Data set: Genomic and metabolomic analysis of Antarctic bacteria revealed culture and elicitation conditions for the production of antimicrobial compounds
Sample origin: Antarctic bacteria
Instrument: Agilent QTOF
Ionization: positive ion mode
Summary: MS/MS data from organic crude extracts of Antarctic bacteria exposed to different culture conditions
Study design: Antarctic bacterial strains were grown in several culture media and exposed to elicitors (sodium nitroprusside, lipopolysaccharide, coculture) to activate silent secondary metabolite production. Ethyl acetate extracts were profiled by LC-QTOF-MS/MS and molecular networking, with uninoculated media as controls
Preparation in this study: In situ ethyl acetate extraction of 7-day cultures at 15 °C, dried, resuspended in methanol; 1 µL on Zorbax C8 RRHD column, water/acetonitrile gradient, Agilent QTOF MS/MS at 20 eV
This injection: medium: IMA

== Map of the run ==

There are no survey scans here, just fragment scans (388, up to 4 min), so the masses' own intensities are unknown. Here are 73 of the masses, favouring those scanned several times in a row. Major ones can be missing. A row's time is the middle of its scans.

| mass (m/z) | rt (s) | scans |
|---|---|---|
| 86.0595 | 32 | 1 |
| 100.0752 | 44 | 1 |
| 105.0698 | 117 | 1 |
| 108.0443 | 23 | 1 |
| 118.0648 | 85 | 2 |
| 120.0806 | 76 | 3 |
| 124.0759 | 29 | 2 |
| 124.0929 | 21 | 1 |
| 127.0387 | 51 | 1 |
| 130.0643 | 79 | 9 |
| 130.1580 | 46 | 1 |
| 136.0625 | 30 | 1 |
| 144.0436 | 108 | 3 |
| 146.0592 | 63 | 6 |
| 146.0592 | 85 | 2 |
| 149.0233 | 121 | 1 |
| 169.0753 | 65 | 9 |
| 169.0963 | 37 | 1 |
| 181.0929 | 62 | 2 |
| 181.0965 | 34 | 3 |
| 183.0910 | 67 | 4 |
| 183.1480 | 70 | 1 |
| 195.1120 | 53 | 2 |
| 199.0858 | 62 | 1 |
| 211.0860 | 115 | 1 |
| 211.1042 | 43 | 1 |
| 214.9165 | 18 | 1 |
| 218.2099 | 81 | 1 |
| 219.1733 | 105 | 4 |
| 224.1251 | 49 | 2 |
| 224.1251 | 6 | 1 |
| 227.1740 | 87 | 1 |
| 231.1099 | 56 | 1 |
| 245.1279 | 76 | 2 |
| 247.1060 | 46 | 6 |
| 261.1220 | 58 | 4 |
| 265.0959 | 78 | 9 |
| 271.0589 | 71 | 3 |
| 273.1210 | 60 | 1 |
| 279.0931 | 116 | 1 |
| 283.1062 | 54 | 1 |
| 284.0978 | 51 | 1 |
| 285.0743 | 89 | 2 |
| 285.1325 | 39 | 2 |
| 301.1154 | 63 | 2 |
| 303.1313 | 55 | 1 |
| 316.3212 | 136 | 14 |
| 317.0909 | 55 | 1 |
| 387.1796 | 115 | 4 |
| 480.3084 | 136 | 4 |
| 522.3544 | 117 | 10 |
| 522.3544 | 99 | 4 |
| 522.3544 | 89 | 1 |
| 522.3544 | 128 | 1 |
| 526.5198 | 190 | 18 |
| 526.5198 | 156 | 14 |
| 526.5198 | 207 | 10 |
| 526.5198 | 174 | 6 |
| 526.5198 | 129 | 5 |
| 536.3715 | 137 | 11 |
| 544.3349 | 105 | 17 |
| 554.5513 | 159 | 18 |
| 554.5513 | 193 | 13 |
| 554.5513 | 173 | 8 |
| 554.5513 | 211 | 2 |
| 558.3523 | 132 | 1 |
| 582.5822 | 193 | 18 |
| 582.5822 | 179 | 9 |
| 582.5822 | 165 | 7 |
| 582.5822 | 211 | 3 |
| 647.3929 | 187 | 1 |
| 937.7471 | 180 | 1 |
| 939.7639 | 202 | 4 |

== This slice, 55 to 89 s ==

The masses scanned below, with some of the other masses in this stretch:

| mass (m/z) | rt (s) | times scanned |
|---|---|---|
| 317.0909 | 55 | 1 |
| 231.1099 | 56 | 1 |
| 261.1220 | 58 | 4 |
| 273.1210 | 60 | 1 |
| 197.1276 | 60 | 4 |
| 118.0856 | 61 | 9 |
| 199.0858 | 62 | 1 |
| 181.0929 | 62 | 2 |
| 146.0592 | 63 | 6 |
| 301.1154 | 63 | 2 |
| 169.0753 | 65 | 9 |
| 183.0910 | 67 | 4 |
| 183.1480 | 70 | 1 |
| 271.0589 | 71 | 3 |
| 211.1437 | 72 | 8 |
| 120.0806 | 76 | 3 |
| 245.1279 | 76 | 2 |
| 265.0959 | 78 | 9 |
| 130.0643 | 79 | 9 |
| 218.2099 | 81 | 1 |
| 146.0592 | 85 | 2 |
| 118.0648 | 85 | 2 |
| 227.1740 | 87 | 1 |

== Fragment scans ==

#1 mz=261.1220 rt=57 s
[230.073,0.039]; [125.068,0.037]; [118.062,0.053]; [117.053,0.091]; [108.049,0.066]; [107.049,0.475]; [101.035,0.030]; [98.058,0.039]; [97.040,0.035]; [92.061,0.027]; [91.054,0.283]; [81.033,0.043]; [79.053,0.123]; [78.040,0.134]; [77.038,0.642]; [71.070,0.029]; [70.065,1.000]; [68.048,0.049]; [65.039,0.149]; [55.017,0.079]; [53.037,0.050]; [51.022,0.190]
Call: cyclo(tyrosyl-prolyl), O=C1NC(Cc2ccc(O)cc2)C(=O)N2CCCC12 or a close isomer (C14H16N2O3, [M+H]+). Confidence 0.92.

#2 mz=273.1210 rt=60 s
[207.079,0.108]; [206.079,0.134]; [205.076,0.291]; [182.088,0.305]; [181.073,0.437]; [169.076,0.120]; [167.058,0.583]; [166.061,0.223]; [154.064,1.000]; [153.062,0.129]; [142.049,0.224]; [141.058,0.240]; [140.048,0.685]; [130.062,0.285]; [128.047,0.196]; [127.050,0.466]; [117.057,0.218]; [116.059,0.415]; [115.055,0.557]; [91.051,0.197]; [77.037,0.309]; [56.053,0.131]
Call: Peaks explained: 154.064 C11H8N+, 140.048 C10H6N+, 127.050 C5H7N2O2+, 115.055 C9H7+. Likely formula C15H16N2O3 ([M+H]+, ion C15H17N2O3+). Confidence 0.94.
Ranked candidates for C15H16N2O3 [M+H]+: OCC(O)C(O)Cc1nccc2c1[nH]c1ccccc12 (in silico) 0.11 | 4-(9H-Pyrido[3,4-b]indol-1-yl)-1,2,4-butanetriol, OCC(O)CC(O)c1nccc2c1[nH]c1ccccc12 0.07 | not listed 0.82

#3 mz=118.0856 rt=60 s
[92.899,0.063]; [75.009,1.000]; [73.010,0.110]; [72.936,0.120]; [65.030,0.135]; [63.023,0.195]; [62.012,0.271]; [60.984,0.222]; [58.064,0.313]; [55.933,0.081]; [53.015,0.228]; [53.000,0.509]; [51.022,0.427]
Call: Peaks explained: 58.064 C3H8N+, 51.022 C4H3+. Best ion formula, uncertain: C5H12NO2+. Some main peaks are unassigned, so the spectrum may be mixed.

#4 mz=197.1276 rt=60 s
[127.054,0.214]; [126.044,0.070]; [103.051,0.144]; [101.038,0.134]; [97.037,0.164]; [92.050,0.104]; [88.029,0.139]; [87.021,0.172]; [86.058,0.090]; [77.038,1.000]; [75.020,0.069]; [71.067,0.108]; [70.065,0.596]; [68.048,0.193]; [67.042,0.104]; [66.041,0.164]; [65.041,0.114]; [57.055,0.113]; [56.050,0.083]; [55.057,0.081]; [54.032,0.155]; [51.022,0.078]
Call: Peaks explained: 77.038 C6H5+, 70.065 C4H8N+. Likely formula C10H16N2O2 ([M+H]+, ion C10H17N2O2+). Confidence 0.77.

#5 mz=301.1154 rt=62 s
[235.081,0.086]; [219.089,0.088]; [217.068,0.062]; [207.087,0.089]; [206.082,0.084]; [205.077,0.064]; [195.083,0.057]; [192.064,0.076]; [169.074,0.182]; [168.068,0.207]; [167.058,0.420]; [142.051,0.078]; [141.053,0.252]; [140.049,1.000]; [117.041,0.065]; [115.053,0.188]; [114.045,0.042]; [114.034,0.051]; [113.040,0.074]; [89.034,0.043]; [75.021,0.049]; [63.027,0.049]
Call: Fragment formulas: 167.058 C11H7N2+, 140.049 C10H6N+, 115.053 C9H7+. Likely formula C16H16N2O4 ([M+H]+, ion C16H17N2O4+). Confidence 0.96.
Ranked candidates for C16H16N2O4 [M+H]+: 3,4,5-trihydroxy-1-(9H-pyrido[3,4-b]indol-1-yl)pentan-1-one, O=C(CC(O)C(O)CO)c1nccc2c1[nH]c1ccccc12 0.47 | O=C(c1nccc2c1[nH]c1ccccc12)C(O)CC(O)CO (in silico) 0.03 | not listed 0.50

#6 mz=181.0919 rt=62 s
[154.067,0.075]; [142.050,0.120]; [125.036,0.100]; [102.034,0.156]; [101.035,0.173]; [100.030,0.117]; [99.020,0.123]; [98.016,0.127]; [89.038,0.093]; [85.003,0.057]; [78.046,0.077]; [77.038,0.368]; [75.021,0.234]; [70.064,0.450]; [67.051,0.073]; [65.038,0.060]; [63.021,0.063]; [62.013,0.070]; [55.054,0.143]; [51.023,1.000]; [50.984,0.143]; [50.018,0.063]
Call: Unassigned.

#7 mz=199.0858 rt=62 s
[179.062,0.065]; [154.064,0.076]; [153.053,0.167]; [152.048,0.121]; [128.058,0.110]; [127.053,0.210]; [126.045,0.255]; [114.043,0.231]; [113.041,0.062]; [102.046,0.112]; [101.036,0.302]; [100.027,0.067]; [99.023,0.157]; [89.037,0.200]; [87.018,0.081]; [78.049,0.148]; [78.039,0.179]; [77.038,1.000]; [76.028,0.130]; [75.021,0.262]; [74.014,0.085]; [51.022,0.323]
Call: Likely formula C12H10N2O ([M+H]+, ion C12H11N2O+). Confidence 0.98.

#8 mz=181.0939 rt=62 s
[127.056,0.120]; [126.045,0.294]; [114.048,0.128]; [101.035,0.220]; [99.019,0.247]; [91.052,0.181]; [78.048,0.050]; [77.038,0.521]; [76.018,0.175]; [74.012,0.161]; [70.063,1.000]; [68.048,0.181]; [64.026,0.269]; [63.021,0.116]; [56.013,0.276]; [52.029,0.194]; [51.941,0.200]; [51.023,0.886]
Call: Low-mass fragments fit 70.063 C4H8N+, 56.013 C2H2NO+.

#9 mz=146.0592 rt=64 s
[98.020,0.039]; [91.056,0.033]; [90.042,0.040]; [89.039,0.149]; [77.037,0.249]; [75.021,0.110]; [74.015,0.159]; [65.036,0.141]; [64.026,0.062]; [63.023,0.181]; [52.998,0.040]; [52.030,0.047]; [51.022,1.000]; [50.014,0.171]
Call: Assigned product ions: 89.039 C7H5+, 77.037 C6H5+, 63.023 C5H3+, 51.022 C4H3+. The ion is C9H8NO+. Confidence 1.00.

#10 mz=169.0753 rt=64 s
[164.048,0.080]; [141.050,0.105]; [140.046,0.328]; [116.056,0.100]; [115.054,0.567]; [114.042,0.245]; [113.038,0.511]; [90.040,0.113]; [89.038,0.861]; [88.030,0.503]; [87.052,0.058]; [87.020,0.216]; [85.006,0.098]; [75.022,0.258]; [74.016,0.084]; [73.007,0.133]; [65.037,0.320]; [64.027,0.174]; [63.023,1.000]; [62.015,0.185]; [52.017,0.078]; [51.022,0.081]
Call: Tentatively Norharman, c1ccc2c(c1)[nH]c1cnccc12 (C11H8N2, [M+H]+). Confidence 0.53.
Ranked candidates for C11H8N2 [M+H]+: Norharman, c1ccc2c(c1)[nH]c1cnccc12 0.53 | C1=Cc2c[nH]c3cccc(c23)C=N1 0.04 | not listed 0.43

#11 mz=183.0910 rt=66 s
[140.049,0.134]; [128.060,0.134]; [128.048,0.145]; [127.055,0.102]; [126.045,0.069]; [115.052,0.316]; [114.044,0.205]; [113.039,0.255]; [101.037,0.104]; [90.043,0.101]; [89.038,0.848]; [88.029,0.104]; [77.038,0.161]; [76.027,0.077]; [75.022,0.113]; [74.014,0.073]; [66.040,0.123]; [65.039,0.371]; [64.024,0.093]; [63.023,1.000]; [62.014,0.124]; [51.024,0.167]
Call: Tentatively Harman, Cc1nccc2c1[nH]c1ccccc12 (C12H10N2, [M+H]+). Confidence 0.54.
Ranked candidates for C12H10N2 [M+H]+: Harman, Cc1nccc2c1[nH]c1ccccc12 0.54 | Marinoquinoline A, Cc1nc2ccccc2c2cc[nH]c12 0.03 | not listed 0.43

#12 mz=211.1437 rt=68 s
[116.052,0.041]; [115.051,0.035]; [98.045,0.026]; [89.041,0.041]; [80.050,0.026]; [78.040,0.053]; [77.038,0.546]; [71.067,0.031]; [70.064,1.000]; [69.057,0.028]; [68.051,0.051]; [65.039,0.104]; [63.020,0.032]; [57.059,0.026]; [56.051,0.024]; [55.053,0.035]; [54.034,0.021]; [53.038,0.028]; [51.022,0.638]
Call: Tentatively Cyclo(proline-leucine), CC(C)CC1NC(=O)C2CCCN2C1=O or a related isomer (C11H18N2O2, [M+H]+). Confidence 0.51.

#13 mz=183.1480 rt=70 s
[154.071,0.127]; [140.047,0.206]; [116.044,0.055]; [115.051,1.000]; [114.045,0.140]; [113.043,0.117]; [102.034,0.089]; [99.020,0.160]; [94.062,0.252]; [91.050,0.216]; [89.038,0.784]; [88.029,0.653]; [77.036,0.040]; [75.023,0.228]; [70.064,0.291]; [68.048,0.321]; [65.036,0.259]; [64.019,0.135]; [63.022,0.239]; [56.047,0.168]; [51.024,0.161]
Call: Likely formula C10H18N2O ([M+H]+, ion C10H19N2O+). A better scan would help confirm this. Confidence 0.75.

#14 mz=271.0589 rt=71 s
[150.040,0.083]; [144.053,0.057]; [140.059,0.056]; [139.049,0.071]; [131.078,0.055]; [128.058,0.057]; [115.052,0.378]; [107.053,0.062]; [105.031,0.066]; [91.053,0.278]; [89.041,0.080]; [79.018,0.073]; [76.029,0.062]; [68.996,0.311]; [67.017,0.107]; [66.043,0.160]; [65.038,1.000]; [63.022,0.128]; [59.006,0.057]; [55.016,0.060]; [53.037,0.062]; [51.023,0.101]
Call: The ion is C15H11O5+. Confidence 1.00.

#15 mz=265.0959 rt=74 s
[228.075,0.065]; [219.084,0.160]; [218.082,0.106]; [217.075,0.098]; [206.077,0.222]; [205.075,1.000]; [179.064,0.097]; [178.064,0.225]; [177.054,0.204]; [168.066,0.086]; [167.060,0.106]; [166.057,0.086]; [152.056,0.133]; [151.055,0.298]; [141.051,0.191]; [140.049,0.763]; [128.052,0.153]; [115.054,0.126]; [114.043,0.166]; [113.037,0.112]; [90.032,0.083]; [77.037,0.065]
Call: Likely formula C16H12N2O2 ([M+H]+, ion C16H13N2O2+). Confidence 0.97.
Ranked candidates for C16H12N2O2 [M+H]+: Perlolyrine, OCc1ccc(-c2nccc3c2[nH]c2ccccc23)o1 0.22 | 2-(1H-indolizino[8,7-b]indol-2-yl)acetic acid, O=C(O)CC1=Cn2ccc3c4ccccc4nc-3c2C1 0.07 | [2-(9H-pyrido[3,4-b]indol-1-yl)furan-3-yl]methanol, OCc1ccoc1-c1nccc2c1[nH]c1ccccc12 0.03 | not listed 0.68

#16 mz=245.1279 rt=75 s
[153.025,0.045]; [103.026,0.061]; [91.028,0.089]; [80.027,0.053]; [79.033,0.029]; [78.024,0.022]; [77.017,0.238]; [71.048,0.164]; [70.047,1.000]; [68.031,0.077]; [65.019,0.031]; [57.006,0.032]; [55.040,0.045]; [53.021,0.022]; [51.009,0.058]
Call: Best ion formula, uncertain: C14H17N2O2+. A better scan would help confirm this. Some main peaks are unassigned, so the spectrum may be mixed.

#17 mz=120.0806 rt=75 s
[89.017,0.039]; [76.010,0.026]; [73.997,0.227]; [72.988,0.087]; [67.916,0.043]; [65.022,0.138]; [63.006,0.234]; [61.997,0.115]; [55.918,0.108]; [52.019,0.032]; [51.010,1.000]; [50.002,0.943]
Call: The ion is C8H10N+. Confidence 0.99.

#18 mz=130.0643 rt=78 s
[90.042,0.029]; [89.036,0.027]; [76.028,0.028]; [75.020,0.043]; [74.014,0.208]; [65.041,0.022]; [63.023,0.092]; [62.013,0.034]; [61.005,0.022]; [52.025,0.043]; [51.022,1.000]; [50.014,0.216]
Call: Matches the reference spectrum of Quinoline. Formula C9H7N, ion [M+H]+, structure c12ccccc1cccn2.

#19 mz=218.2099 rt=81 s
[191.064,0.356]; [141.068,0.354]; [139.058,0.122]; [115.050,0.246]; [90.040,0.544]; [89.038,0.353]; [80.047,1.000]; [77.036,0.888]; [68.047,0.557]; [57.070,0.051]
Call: Best ion formula, uncertain: C12H28NO2+. A better scan would help confirm this. Some main peaks are unassigned, so the spectrum may be mixed.

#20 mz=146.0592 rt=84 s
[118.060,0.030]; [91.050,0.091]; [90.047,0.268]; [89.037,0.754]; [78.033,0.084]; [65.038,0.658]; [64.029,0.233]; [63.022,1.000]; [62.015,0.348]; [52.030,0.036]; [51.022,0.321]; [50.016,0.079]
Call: The ion is C9H8NO+. Confidence 1.00. Likely class: Indoles and derivatives.

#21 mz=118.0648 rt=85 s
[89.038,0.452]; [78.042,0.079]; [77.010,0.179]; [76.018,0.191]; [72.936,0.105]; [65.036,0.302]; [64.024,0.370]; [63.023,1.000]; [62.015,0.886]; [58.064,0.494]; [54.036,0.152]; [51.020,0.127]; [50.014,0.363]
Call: The ion is C8H8N+. Confidence 0.99.

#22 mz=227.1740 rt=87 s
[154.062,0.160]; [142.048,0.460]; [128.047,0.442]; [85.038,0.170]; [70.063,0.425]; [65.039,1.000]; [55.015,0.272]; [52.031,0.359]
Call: Best ion formula, uncertain: C12H23N2O2+. A better scan would help confirm this. Confidence 0.71.
Ranked candidates for C12H22N2O2 [M+H]+: 1-N,2-N-bis(prop-2-enoxy)cyclohexane-1,2-diamine, C=CCONC1CCCCC1NOCC=C 0.10 | CC(=NOCC(O)CNC(C)(C)C)C1C=C1 (in silico) 0.08 | not listed 0.82

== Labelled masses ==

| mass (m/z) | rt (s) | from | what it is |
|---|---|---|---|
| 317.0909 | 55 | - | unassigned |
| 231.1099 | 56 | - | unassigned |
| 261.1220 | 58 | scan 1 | cyclo(tyrosyl-prolyl) or an isomer, C14H16N2O3 [M+H]+ |
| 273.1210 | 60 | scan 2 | probably C15H16N2O3 [M+H]+ |
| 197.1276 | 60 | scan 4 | probably C10H16N2O2 [M+H]+ |
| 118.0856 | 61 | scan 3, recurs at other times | tentatively C5H12NO2+ (the spectrum may be mixed) (perhaps background, or a peak's tail) |
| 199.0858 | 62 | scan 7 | probably C12H10N2O [M+H]+ |
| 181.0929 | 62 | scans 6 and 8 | unassigned |
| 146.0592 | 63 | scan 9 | C9H8NO+ |
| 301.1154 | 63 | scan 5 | probably C16H16N2O4 [M+H]+ |
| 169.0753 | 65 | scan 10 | tentatively Norharman, C11H8N2 [M+H]+ |
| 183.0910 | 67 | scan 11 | tentatively Harman, C12H10N2 [M+H]+ |
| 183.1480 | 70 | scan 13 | probably C10H18N2O [M+H]+ |
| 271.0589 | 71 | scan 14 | C15H11O5+ |
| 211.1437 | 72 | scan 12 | tentatively Cyclo(proline-leucine) or an isomer, C11H18N2O2 [M+H]+ |
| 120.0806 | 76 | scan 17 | C8H10N+ |
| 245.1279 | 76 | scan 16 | tentatively C14H17N2O2+ (the spectrum may be mixed) |
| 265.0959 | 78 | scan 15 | probably C16H12N2O2 [M+H]+ |
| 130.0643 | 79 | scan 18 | putatively Quinoline, C9H7N [M+H]+ |
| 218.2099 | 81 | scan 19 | tentatively C12H28NO2+ (the spectrum may be mixed) |
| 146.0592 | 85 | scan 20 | C9H8NO+ |
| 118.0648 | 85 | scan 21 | C8H8N+ |
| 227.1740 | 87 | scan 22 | tentatively C12H23N2O2+ |